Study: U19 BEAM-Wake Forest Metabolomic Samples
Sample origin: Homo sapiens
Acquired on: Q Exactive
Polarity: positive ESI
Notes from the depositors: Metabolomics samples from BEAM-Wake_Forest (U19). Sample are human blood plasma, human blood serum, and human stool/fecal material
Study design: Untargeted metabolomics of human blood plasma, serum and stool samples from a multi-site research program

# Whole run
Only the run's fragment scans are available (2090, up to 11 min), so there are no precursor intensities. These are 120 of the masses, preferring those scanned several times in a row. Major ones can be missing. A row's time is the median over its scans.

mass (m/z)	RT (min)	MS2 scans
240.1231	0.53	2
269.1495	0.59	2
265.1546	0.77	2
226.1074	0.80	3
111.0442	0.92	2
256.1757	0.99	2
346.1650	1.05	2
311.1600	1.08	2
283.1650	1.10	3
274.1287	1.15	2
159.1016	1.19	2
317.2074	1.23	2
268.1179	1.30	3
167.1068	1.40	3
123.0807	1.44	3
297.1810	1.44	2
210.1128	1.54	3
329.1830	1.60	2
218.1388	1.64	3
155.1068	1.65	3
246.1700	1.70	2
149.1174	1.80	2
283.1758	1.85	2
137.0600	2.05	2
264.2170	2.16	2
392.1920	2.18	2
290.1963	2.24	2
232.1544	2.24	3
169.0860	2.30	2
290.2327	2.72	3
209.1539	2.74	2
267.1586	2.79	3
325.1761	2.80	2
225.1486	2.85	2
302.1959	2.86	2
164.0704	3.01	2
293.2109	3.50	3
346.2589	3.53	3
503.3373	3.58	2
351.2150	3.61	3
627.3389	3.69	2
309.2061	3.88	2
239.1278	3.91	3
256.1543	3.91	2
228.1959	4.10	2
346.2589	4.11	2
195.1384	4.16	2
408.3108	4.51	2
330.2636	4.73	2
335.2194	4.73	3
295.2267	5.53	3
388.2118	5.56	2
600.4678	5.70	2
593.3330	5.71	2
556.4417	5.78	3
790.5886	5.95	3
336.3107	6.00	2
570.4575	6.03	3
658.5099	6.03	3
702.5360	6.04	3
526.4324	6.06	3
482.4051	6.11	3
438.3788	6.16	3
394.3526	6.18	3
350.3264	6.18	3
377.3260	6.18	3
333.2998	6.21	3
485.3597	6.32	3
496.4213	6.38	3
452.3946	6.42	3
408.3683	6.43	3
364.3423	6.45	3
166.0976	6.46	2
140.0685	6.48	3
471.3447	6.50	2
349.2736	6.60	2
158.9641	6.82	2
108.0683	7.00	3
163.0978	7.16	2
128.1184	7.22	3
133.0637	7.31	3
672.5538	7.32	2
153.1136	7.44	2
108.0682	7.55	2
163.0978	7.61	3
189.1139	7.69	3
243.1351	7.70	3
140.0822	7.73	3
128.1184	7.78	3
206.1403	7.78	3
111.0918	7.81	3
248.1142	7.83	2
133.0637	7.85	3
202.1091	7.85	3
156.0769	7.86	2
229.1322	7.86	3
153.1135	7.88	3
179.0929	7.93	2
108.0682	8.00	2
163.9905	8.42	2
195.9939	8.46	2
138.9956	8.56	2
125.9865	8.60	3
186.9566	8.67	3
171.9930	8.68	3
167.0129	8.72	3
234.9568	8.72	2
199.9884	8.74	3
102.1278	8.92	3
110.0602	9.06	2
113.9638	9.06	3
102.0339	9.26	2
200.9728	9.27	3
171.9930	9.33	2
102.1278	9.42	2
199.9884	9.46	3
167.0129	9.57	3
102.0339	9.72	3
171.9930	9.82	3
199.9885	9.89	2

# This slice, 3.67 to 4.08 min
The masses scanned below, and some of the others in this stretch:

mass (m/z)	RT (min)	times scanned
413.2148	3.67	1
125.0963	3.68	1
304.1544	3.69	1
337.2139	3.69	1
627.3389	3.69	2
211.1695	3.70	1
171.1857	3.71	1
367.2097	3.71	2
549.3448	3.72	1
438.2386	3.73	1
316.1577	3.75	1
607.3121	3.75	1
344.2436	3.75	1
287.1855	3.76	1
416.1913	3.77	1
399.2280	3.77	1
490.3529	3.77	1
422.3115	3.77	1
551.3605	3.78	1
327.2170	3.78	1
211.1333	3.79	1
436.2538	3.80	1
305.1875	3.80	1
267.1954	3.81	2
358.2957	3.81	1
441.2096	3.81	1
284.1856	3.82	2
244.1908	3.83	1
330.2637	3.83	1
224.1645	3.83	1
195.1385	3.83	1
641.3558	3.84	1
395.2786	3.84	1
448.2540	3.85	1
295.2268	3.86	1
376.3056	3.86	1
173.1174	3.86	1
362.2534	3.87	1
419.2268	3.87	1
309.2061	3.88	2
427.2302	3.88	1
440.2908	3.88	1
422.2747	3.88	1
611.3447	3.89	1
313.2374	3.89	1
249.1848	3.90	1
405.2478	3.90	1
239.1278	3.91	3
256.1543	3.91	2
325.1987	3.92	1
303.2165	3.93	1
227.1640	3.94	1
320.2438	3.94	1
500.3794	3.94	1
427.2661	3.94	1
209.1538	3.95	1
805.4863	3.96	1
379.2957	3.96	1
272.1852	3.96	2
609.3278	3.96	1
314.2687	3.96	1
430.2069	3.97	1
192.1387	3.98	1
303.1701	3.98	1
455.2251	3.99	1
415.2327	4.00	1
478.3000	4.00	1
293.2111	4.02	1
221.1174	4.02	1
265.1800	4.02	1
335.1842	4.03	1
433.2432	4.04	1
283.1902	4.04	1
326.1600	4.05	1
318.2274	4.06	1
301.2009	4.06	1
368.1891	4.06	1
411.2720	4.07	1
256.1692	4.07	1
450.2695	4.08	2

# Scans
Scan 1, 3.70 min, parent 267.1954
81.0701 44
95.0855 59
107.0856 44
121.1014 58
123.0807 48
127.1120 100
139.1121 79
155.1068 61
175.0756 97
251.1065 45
Ion C16H27O3+, likely [M+H]+ of C16H26O3; structure open.
Peak assignments:
81.0701 = C6H9+
95.0855 = C7H11+
107.0856 = C8H11+
121.1014 = C9H13+
123.0807 = C8H11O+
127.1120 = C8H15O+
139.1121 = C9H15O+
155.1068 = C9H15O2+

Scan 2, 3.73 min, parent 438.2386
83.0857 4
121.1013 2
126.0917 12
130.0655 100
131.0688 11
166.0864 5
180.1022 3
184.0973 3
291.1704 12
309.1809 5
Ion C25H32N3O4+, likely [M+H]+ of C25H31N3O4; structure open.
Peak assignments:
83.0857 = C6H11+
126.0917 = C7H12NO+
130.0655 = C9H8N+
166.0864 = C9H12NO2+
291.1704 = C16H23N2O3+
309.1809 = C16H25N2O4+

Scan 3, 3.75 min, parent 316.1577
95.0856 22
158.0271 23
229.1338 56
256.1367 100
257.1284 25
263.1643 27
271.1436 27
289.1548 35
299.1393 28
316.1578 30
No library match. No confident formula. Precursor loses C2H4O2 to 256.1367. Small ions: 95.0856 C7H11+.

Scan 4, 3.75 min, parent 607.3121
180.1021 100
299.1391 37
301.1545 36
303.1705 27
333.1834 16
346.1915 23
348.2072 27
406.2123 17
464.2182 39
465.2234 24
Ion C33H43N4O7+, likely [M+H]+ of C33H42N4O7; structure open. Class: Tetrapyrroles and derivatives.
Peak assignments:
180.1021 = C10H14NO2+
299.1391 = C17H19N2O3+
301.1545 = C17H21N2O3+
303.1705 = C17H23N2O3+
333.1834 = C21H23N3O+•
346.1915 = C22H24N3O+
348.2072 = C22H26N3O+
406.2123 = C24H28N3O3+
464.2182 = C26H30N3O5+

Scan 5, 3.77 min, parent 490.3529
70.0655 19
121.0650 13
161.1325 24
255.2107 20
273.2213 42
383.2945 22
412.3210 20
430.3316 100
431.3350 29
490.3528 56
Composition C29H48NO5+; not identified further. Class: Steroids and steroid derivatives.
Peak assignments:
70.0655 = C4H8N+
121.0650 = C8H9O+
161.1325 = C12H17+
255.2107 = C19H27+
273.2213 = C19H29O+
383.2945 = C26H39O2+
412.3210 = C27H42NO2+ loss of C2H6O3
430.3316 = C27H44NO3+ loss of C2H4O2
490.3528 = precursor

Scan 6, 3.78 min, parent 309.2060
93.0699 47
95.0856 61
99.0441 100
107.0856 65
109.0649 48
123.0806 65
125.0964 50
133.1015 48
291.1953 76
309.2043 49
Composition C18H29O4+; not identified further.
Peak assignments:
93.0699 = C7H9+
95.0856 = C7H11+
99.0441 = C5H7O2+
107.0856 = C8H11+
109.0649 = C7H9O+
123.0806 = C8H11O+
125.0964 = C8H13O+
133.1015 = C10H13+
291.1953 = C18H27O3+ loss of H2O
309.2043 = precursor

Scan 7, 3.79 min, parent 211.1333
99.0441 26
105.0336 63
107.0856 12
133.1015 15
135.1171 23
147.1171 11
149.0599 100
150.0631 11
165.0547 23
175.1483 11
Composition C12H19O3+; not identified further.
Peak assignments:
99.0441 = C5H7O2+
105.0336 = C7H5O+
107.0856 = C8H11+
133.1015 = C10H13+ loss of C2H6O3
135.1171 = C10H15+ loss of C2H4O3
147.1171 = C11H15+ loss of CH2O2 + H2O
149.0599 = C9H9O2+

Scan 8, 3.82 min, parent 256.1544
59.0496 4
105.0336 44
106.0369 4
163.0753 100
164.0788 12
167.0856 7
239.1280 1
Composition C13H22NO4+; not identified further. Class: Benzene and substituted derivatives.
Peak assignments:
59.0496 = C3H7O+
105.0336 = C7H5O+
163.0753 = C10H11O2+
167.0856 = C13H11+

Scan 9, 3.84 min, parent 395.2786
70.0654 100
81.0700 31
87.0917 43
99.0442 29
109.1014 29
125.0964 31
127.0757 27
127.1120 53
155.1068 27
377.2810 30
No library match. No confident formula. Small ions: 155.1068 C9H15O2+, 127.1120 C8H15O+, 127.0757 C7H11O2+, 125.0964 C8H13O+, 109.1014 C8H13+, 99.0442 C5H7O2+, 87.0917 C4H11N2+, 81.0700 C6H9+, 70.0654 C4H8N+.

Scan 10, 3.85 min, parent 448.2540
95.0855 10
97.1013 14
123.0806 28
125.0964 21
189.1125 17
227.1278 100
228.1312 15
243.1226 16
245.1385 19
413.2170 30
Tentative composition C21H38NO9+.
Peak assignments:
95.0855 = C7H11+
97.1013 = C7H13+
123.0806 = C8H11O+
125.0964 = C8H13O+
189.1125 = C9H17O4+
227.1278 = C12H19O4+
243.1226 = C12H19O5+
245.1385 = C12H21O5+
413.2170 = C21H33O8+ loss of H2O + NH3

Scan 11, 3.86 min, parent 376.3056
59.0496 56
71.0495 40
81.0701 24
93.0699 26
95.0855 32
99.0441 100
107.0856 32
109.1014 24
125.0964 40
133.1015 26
Ion C20H42NO5+, likely [M+NH4]+ of C20H38O5; structure open.
Peak assignments:
59.0496 = C3H7O+
71.0495 = C4H7O+
81.0701 = C6H9+
93.0699 = C7H9+
95.0855 = C7H11+
99.0441 = C5H7O2+
107.0856 = C8H11+
109.1014 = C8H13+
125.0964 = C8H13O+
133.1015 = C10H13+

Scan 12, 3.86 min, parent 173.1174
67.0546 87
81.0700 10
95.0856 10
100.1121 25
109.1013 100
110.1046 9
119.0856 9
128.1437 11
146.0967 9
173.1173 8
Ion C9H17O3+, likely [M+H]+ of C9H16O3; structure open.
Peak assignments:
67.0546 = C5H7+
81.0700 = C6H9+ loss of C3H8O3
95.0856 = C7H11+ loss of C2H6O3
109.1013 = C8H13+ loss of CH2O2 + H2O
119.0856 = C9H11+ loss of 3 H2O
173.1173 = precursor

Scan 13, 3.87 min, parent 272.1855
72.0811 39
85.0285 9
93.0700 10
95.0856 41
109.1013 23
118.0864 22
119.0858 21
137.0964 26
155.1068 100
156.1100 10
Ion C14H26NO4+, likely [M+H]+ of C14H25NO4; structure open. Class: Carboxylic acids and derivatives.
Peak assignments:
72.0811 = C4H10N+
85.0285 = C4H5O2+
93.0700 = C7H9+
95.0856 = C7H11+
109.1013 = C8H13+
118.0864 = C5H12NO2+
119.0858 = C9H11+
137.0964 = C9H13O+
155.1068 = C9H15O2+

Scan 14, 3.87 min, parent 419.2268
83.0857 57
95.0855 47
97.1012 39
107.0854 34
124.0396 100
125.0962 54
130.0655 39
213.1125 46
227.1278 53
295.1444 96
Composition C20H35O9+; not identified further. This scan alone may not settle the call.
Peak assignments:
83.0857 = C6H11+
95.0855 = C7H11+
97.1012 = C7H13+
107.0854 = C8H11+
125.0962 = C8H13O+
213.1125 = C11H17O4+
227.1278 = C12H19O4+

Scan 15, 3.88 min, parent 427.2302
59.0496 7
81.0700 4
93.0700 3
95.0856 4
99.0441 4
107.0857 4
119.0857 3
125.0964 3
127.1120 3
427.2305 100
Ion C20H36NaO8+, likely [M+Na]+ of C20H36O8; structure open. This scan alone may not settle the call.
Peak assignments:
59.0496 = C3H7O+
81.0700 = C6H9+
93.0700 = C7H9+
95.0856 = C7H11+
99.0441 = C5H7O2+
107.0857 = C8H11+
119.0857 = C9H11+
125.0964 = C8H13O+
127.1120 = C8H15O+
427.2305 = precursor

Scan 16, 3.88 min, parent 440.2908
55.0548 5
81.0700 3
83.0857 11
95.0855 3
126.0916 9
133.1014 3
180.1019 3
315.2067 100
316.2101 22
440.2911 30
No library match. Formula candidates: C26H38N3O3+, score 0.47. Small ions: 126.0916 C7H12NO+, 83.0857 C6H11+, 55.0548 C4H7+.

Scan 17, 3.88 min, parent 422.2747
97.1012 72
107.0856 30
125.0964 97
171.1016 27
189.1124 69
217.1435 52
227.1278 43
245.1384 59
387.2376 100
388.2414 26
Appears at about the same time as scan 15, and the two masses fit one molecule, C20H36O8, as [M+Na]+ there and [M+NH4]+ here. That would make the ion C20H40NO8+.
Peak assignments:
97.1012 = C7H13+
107.0856 = C8H11+
125.0964 = C8H13O+
171.1016 = C9H15O3+
189.1124 = C9H17O4+
217.1435 = C11H21O4+
227.1278 = C12H19O4+
245.1384 = C12H21O5+
387.2376 = C20H35O7+ loss of H2O + NH3

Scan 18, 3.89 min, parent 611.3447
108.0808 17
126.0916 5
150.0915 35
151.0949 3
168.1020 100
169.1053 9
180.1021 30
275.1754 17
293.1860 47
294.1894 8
Tentative composition C33H47N4O7+. Class: Tetrapyrroles and derivatives.
Peak assignments:
108.0808 = C7H10N+
126.0916 = C7H12NO+
150.0915 = C9H12NO+
168.1020 = C9H14NO2+
180.1021 = C10H14NO2+
275.1754 = C16H23N2O2+
293.1860 = C16H25N2O3+

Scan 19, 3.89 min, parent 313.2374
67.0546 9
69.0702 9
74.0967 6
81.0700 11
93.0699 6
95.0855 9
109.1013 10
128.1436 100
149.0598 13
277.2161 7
Ion C18H33O4+, likely [M+H]+ of C18H32O4; structure open. Much of the strong signal is not assigned to this ion.

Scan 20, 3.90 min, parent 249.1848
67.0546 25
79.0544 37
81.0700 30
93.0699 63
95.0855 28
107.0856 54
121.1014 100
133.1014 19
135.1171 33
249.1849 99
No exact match. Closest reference: FA 18:3;O ([M+H-H2O]+ 277.2162), shifted by -28.0313 (-C2H4). Ion formula C16H25O2+. Treat the relationship as a lead only.
Peak assignments:
67.0546 = C5H7+
79.0544 = C6H7+
81.0700 = C6H9+
93.0699 = C7H9+
95.0855 = C7H11+
107.0856 = C8H11+
121.1014 = C9H13+
133.1014 = C10H13+
135.1171 = C10H15+
249.1849 = precursor

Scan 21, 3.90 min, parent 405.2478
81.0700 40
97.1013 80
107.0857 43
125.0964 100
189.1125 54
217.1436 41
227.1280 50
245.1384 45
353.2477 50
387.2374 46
Comes out with scan 15, and the two masses fit one molecule, C20H36O8, as [M+Na]+ there and [M+H]+ here. So this ion is probably C20H37O8+.
Peak assignments:
81.0700 = C6H9+
97.1013 = C7H13+
107.0857 = C8H11+
125.0964 = C8H13O+
189.1125 = C9H17O4+
217.1436 = C11H21O4+
227.1280 = C12H19O4+
245.1384 = C12H21O5+
387.2374 = C20H35O7+ loss of H2O

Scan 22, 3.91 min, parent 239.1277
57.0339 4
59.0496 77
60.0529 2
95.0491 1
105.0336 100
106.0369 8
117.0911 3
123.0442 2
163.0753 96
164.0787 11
Ion C13H19O4+, likely [M+H]+ of C13H18O4; structure open. Class: Benzene and substituted derivatives.
Peak assignments:
59.0496 = C3H7O+
105.0336 = C7H5O+
163.0753 = C10H11O2+ loss of C3H8O2
Ranked candidates for C13H18O4 [M+H]+:
1-(1-hydroxypropan-2-yloxy)propan-2-yl benzoate, CC(CO)OCC(C)OC(=O)c1ccccc1: 0.05
3-(3-hydroxypropoxy)propyl benzoate, O=C(OCCCOCCCO)c1ccccc1: 0.04
1-(2-hydroxypropoxy)propan-2-yl benzoate, CC(O)COCC(C)OC(=O)c1ccccc1: 0.03
not listed: 0.88

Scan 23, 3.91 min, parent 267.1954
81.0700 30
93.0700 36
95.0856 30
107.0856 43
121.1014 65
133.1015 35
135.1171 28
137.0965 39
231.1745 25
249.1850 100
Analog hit: FA 18:2;O3 | [M+H-2H2O]+ | delta -26.0157 | -C2H2. Ion formula C16H27O3+. The scaffold is a hypothesis.
Peak assignments:
81.0700 = C6H9+
93.0700 = C7H9+
95.0856 = C7H11+
107.0856 = C8H11+
121.1014 = C9H13+
133.1015 = C10H13+
135.1171 = C10H15+
137.0965 = C9H13O+
231.1745 = C16H23O+ loss of 2 H2O
249.1850 = C16H25O2+ loss of H2O

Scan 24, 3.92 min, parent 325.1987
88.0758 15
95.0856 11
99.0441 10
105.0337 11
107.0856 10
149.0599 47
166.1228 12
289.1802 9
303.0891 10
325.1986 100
Ion C16H30NaO5+, likely [M+Na]+ of C16H30O5; structure open. Another ion of the same compound would help confirm this.
Peak assignments:
95.0856 = C7H11+
99.0441 = C5H7O2+
105.0337 = C7H5O+
107.0856 = C8H11+
149.0599 = C9H9O2+
325.1986 = precursor

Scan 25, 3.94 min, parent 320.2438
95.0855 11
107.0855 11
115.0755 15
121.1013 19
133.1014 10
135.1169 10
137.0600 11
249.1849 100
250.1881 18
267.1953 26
Appears at about the same time as scan 24, and the two masses fit one molecule, C16H30O5, as [M+Na]+ there and [M+NH4]+ here. The ion is then C16H34NO5+.
Peak assignments:
95.0855 = C7H11+
107.0855 = C8H11+
115.0755 = C6H11O2+
121.1013 = C9H13+
133.1014 = C10H13+
135.1169 = C10H15+
137.0600 = C8H9O2+
249.1849 = C16H25O2+
267.1953 = C16H27O3+ loss of 2 H2O + NH3

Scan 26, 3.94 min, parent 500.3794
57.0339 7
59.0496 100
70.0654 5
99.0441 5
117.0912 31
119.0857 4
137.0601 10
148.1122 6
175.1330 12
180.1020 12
Tentatively PPG (8), CC(O)COC(C)COC(C)COC(C)COC(C)COC(C)COC(C)COC(C)CO (C24H50O9, [M+NH4]+). Class: Organooxygen compounds.
Peak assignments:
57.0339 = C3H5O+
59.0496 = C3H7O+
99.0441 = C5H7O2+
117.0912 = C6H13O2+
137.0601 = C8H9O2+
175.1330 = C9H19O3+
180.1020 = C10H14NO2+
Ranked candidates for C24H50O9 [M+NH4]+:
PPG (8), CC(O)COC(C)COC(C)COC(C)COC(C)COC(C)COC(C)COC(C)CO: 0.67
CC(O)COC(C)COC(C)COC(C)COCC(C)OCC(C)OCC(C)OCC(C)O: 0.06
not listed: 0.27

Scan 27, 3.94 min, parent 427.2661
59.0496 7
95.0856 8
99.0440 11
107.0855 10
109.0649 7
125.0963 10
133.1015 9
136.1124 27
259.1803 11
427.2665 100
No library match. No confident formula. Small ions: 136.1124 C9H14N+, 133.1015 C10H13+, 125.0963 C8H13O+, 109.0649 C7H9O+, 107.0855 C8H11+, 99.0440 C5H7O2+, 95.0856 C7H11+, 59.0496 C3H7O+.

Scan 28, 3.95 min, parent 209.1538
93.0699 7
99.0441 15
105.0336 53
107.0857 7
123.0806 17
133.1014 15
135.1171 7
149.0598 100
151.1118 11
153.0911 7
Ion C13H21O2+, likely [M+H]+ of C13H20O2; structure open.
Peak assignments:
93.0699 = C7H9+
99.0441 = C5H7O2+
105.0336 = C7H5O+
107.0857 = C8H11+
123.0806 = C8H11O+ loss of C5H10O
133.1014 = C10H13+ loss of C3H8O2
135.1171 = C10H15+ loss of C3H6O2
151.1118 = C10H15O+ loss of C3H6O
153.0911 = C9H13O2+ loss of C4H8
Ranked candidates for C13H20O2 [M+H]+:
CC(=O)C=CC12OC1(C)CCCC2(C)C: 0.13
CC1=CC(=O)CC(C)(C)C1C=CC(C)O: 0.06
not listed: 0.81

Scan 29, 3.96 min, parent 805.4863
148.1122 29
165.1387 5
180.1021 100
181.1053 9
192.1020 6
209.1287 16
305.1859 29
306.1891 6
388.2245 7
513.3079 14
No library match. No confident formula. Small ions: 165.1387 C10H17N2+, 148.1122 C10H14N+.

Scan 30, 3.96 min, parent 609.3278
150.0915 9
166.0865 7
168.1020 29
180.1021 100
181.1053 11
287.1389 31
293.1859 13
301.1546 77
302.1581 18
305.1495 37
Composition C33H45N4O7+; not identified further. Class: Tetrapyrroles and derivatives.
Peak assignments:
150.0915 = C9H12NO+
166.0865 = C9H12NO2+
168.1020 = C9H14NO2+
180.1021 = C10H14NO2+
287.1389 = C16H19N2O3+
293.1859 = C16H25N2O3+
301.1546 = C17H21N2O3+
305.1495 = C16H21N2O4+

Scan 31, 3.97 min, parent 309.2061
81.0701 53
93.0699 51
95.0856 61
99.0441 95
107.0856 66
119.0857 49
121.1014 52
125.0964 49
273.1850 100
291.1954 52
Composition C18H29O4+; not identified further.
Peak assignments:
81.0701 = C6H9+
93.0699 = C7H9+
95.0856 = C7H11+
99.0441 = C5H7O2+
107.0856 = C8H11+
119.0857 = C9H11+
121.1014 = C9H13+
125.0964 = C8H13O+
273.1850 = C18H25O2+ loss of 2 H2O
291.1954 = C18H27O3+ loss of H2O

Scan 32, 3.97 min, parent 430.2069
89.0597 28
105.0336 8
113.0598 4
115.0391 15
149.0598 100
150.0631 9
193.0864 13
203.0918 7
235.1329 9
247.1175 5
Ion C20H32NO9+, likely [M+NH4]+ of C20H28O9; structure open.
Peak assignments:
89.0597 = C4H9O2+
105.0336 = C7H5O+
113.0598 = C6H9O2+
115.0391 = C5H7O3+
149.0598 = C9H9O2+
193.0864 = C11H13O3+
203.0918 = C9H15O5+
235.1329 = C14H19O3+
247.1175 = C11H19O6+
Ranked candidates for C20H28O9 [M+NH4]+:
O=C(CCCC(=O)OCCOCCOC(=O)c1ccccc1)OCCOCCO (in silico): 0.12
not listed: 0.88

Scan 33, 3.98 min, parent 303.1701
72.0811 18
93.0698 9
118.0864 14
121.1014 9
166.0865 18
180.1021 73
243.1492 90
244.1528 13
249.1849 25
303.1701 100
Ion C17H23N2O3+, likely [M+H]+ of C17H22N2O3; structure open. Class: Tetrapyrroles and derivatives.
Peak assignments:
72.0811 = C4H10N+
93.0698 = C7H9+
118.0864 = C5H12NO2+
121.1014 = C9H13+
166.0865 = C9H12NO2+
180.1021 = C10H14NO2+
243.1492 = C15H19N2O+ loss of C2H4O2
303.1701 = precursor
Ranked candidates for C17H22N2O3 [M+H]+:
CCC1=C(C)C(=O)NC1=Cc1[nH]c(C)c(CCC(=O)O)c1C: 0.15
not listed: 0.85

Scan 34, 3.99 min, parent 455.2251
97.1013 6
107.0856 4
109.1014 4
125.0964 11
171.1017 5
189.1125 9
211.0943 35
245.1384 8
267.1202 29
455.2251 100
Tentative composition C21H36NaO9+.
Peak assignments:
97.1013 = C7H13+
107.0856 = C8H11+
109.1014 = C8H13+
125.0964 = C8H13O+
171.1017 = C9H15O3+
189.1125 = C9H17O4+
211.0943 = C9H16NaO4+
245.1384 = C12H21O5+
267.1202 = C12H20NaO5+
455.2251 = precursor

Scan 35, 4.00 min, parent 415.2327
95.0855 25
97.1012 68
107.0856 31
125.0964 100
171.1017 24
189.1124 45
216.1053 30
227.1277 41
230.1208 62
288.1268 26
Composition C21H35O8+; not identified further. This scan alone may not settle the call.
Peak assignments:
95.0855 = C7H11+
97.1012 = C7H13+
107.0856 = C8H11+
125.0964 = C8H13O+
171.1017 = C9H15O3+
189.1124 = C9H17O4+
227.1277 = C12H19O4+

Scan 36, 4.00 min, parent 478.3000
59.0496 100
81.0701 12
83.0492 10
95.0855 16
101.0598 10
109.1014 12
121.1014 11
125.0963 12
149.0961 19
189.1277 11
Tentative composition C23H44NO9+. Another ion of the same compound would help confirm this.
Peak assignments:
59.0496 = C3H7O+
81.0701 = C6H9+
83.0492 = C5H7O+
95.0855 = C7H11+
101.0598 = C5H9O2+
109.1014 = C8H13+
121.1014 = C9H13+
125.0963 = C8H13O+
149.0961 = C10H13O+
189.1277 = C13H17O+

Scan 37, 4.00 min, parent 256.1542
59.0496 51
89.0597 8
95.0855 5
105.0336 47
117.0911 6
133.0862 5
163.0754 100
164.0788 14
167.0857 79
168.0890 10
Comes out with scan 22, and the two masses fit one molecule, C13H18O4, as [M+H]+ there and [M+NH4]+ here. So this ion is probably C13H22NO4+.
Peak assignments:
59.0496 = C3H7O+
89.0597 = C4H9O2+
95.0855 = C7H11+
105.0336 = C7H5O+
117.0911 = C6H13O2+
133.0862 = C6H13O3+
163.0754 = C10H11O2+
167.0857 = C13H11+
Ranked candidates for C13H18O4 [M+NH4]+:
1-(2-hydroxypropoxy)propan-2-yl benzoate, CC(O)COCC(C)OC(=O)c1ccccc1: 0.14
1-(1-hydroxypropan-2-yloxy)propan-2-yl benzoate, CC(CO)OCC(C)OC(=O)c1ccccc1: 0.09
2-(2-hydroxypropoxy)propyl benzoate, CC(O)COC(C)COC(=O)c1ccccc1: 0.05
2-(1-hydroxypropan-2-yloxy)propyl benzoate, CC(CO)OC(C)COC(=O)c1ccccc1: 0.04
3-(3-hydroxypropoxy)propyl benzoate, O=C(OCCCOCCCO)c1ccccc1: 0.03
not listed: 0.65

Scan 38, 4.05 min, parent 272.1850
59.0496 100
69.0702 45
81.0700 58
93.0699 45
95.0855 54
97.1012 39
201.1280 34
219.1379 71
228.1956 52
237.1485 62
Tentative composition C14H26NO4+.
Peak assignments:
59.0496 = C3H7O+
69.0702 = C5H9+
81.0700 = C6H9+
93.0699 = C7H9+
95.0855 = C7H11+
97.1012 = C7H13+
201.1280 = C14H17O+
219.1379 = C14H19O2+ loss of 2 H2O + NH3
228.1956 = C13H26NO2+ loss of CO2
237.1485 = C14H21O3+ loss of H2O + NH3

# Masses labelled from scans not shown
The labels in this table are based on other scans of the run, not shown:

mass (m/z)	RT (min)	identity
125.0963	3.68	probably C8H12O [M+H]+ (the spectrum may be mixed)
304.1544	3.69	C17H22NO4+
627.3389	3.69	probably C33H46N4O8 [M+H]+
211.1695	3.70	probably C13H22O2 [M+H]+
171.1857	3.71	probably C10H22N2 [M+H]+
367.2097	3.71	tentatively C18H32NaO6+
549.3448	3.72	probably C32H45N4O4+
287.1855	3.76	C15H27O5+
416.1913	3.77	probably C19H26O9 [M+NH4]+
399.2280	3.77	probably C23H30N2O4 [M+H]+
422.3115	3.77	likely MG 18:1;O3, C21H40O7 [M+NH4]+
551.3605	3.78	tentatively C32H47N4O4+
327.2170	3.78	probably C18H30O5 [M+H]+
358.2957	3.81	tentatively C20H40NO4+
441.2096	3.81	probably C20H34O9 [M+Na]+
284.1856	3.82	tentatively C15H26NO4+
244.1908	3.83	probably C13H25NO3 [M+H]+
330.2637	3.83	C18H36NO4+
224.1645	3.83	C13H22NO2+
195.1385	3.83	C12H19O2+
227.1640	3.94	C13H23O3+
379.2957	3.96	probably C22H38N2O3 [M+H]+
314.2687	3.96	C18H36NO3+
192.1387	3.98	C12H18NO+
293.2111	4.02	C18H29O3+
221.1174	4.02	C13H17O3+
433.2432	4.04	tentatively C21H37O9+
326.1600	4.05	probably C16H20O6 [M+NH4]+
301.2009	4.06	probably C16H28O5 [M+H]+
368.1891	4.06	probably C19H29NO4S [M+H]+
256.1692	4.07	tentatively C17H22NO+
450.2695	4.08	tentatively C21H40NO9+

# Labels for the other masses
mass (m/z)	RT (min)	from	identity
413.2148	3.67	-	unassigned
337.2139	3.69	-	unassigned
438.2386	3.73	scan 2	probably C25H31N3O4 [M+H]+
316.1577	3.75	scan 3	unassigned
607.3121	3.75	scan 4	probably C33H42N4O7 [M+H]+
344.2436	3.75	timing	probably [M+NH4]+ of the molecule that gives 327.2170 (C18H30O5)
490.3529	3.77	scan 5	C29H48NO5+
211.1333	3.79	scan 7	C12H19O3+
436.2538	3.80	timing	probably [M+NH4]+ of the molecule that gives 441.2096 (C20H34O9)
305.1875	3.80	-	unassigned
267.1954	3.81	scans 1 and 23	probably C16H26O3 [M+H]+
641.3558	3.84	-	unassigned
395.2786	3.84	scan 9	unassigned
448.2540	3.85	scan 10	tentatively C21H38NO9+
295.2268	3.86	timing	probably [M+H-H2O]+ of the molecule that gives 313.2374 (C18H32O4)
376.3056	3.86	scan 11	probably C20H38O5 [M+NH4]+
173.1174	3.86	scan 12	probably C9H16O3 [M+H]+
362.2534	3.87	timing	probably [2M+NH4]+ of the molecule that gives 173.1174 (C9H16O3)
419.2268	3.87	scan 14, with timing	probably [M+H]+ of the molecule that gives 441.2096 (C20H34O9)
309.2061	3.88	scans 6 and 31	C18H29O4+
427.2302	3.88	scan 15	probably C20H36O8 [M+Na]+
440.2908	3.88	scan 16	unassigned
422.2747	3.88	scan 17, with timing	probably [M+NH4]+ of the molecule that gives 427.2302 (C20H36O8)
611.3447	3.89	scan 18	tentatively C33H47N4O7+
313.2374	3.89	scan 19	probably C18H32O4 [M+H]+ (the spectrum may be mixed)
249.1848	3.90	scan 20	C16H25O2+
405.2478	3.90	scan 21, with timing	probably [M+H]+ of the molecule that gives 427.2302 (C20H36O8)
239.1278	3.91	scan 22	probably C13H18O4 [M+H]+
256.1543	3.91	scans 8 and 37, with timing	probably [M+NH4]+ of the molecule that gives 239.1278 (C13H18O4)
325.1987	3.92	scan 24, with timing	probably [M+Na]+ of the molecule that gives 320.2438 (C16H30O5)
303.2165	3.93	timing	probably [M+H]+ of the molecule that gives 320.2438 (C16H30O5)
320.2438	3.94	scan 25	probably C16H30O5 [M+NH4]+
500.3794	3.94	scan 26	tentatively PPG (8), C24H50O9 [M+NH4]+, usually a lab contaminant
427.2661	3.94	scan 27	unassigned
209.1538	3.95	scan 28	probably C13H20O2 [M+H]+
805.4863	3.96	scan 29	unassigned
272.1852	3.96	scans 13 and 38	probably C14H25NO4 [M+H]+
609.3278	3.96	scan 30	C33H45N4O7+
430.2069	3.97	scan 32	probably C20H28O9 [M+NH4]+
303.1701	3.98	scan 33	probably C17H22N2O3 [M+H]+
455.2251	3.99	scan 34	tentatively C21H36NaO9+
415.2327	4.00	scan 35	probably C21H35O8+
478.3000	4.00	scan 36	tentatively C23H44NO9+
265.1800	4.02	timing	probably [M+H-2H2O]+ of the molecule that gives 301.2009 (C16H28O5)
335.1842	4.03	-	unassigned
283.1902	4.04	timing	probably [M+H-H2O]+ of the molecule that gives 301.2009 (C16H28O5)
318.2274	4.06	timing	probably [M+NH4]+ of the molecule that gives 301.2009 (C16H28O5)
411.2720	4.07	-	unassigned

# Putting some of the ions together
- At 3.78 min, 2 masses probably come from one molecule, C18H30O5: 327.2170 [M+H]+ and 344.2436 [M+NH4]+.
- At 3.81 min, 3 masses probably come from one molecule, C20H34O9: 441.2096 [M+Na]+, 419.2268 [M+H]+ and 436.2538 [M+NH4]+.
- At 3.86 min, 2 masses probably come from one molecule, C9H16O3: 173.1174 [M+H]+ and 362.2534 [2M+NH4]+.
- At 3.88 min, 3 masses probably come from one molecule, C20H36O8: 427.2302 [M+Na]+, 405.2478 [M+H]+ and 422.2747 [M+NH4]+.
- At 3.89 min, 2 masses probably come from one molecule, C18H32O4: 313.2374 [M+H]+ and 295.2268 [M+H-H2O]+.
- At 3.91 min, 2 masses probably come from one molecule, C13H18O4: 239.1278 [M+H]+ and 256.1543 [M+NH4]+.
- At 3.94 min, 3 masses probably come from one molecule, C16H30O5: 320.2438 [M+NH4]+, 303.2165 [M+H]+ and 325.1987 [M+Na]+.
- At 4.06 min, 4 masses probably come from one molecule, C16H28O5: 301.2009 [M+H]+, 318.2274 [M+NH4]+, 283.1902 [M+H-H2O]+ and 265.1800 [M+H-2H2O]+.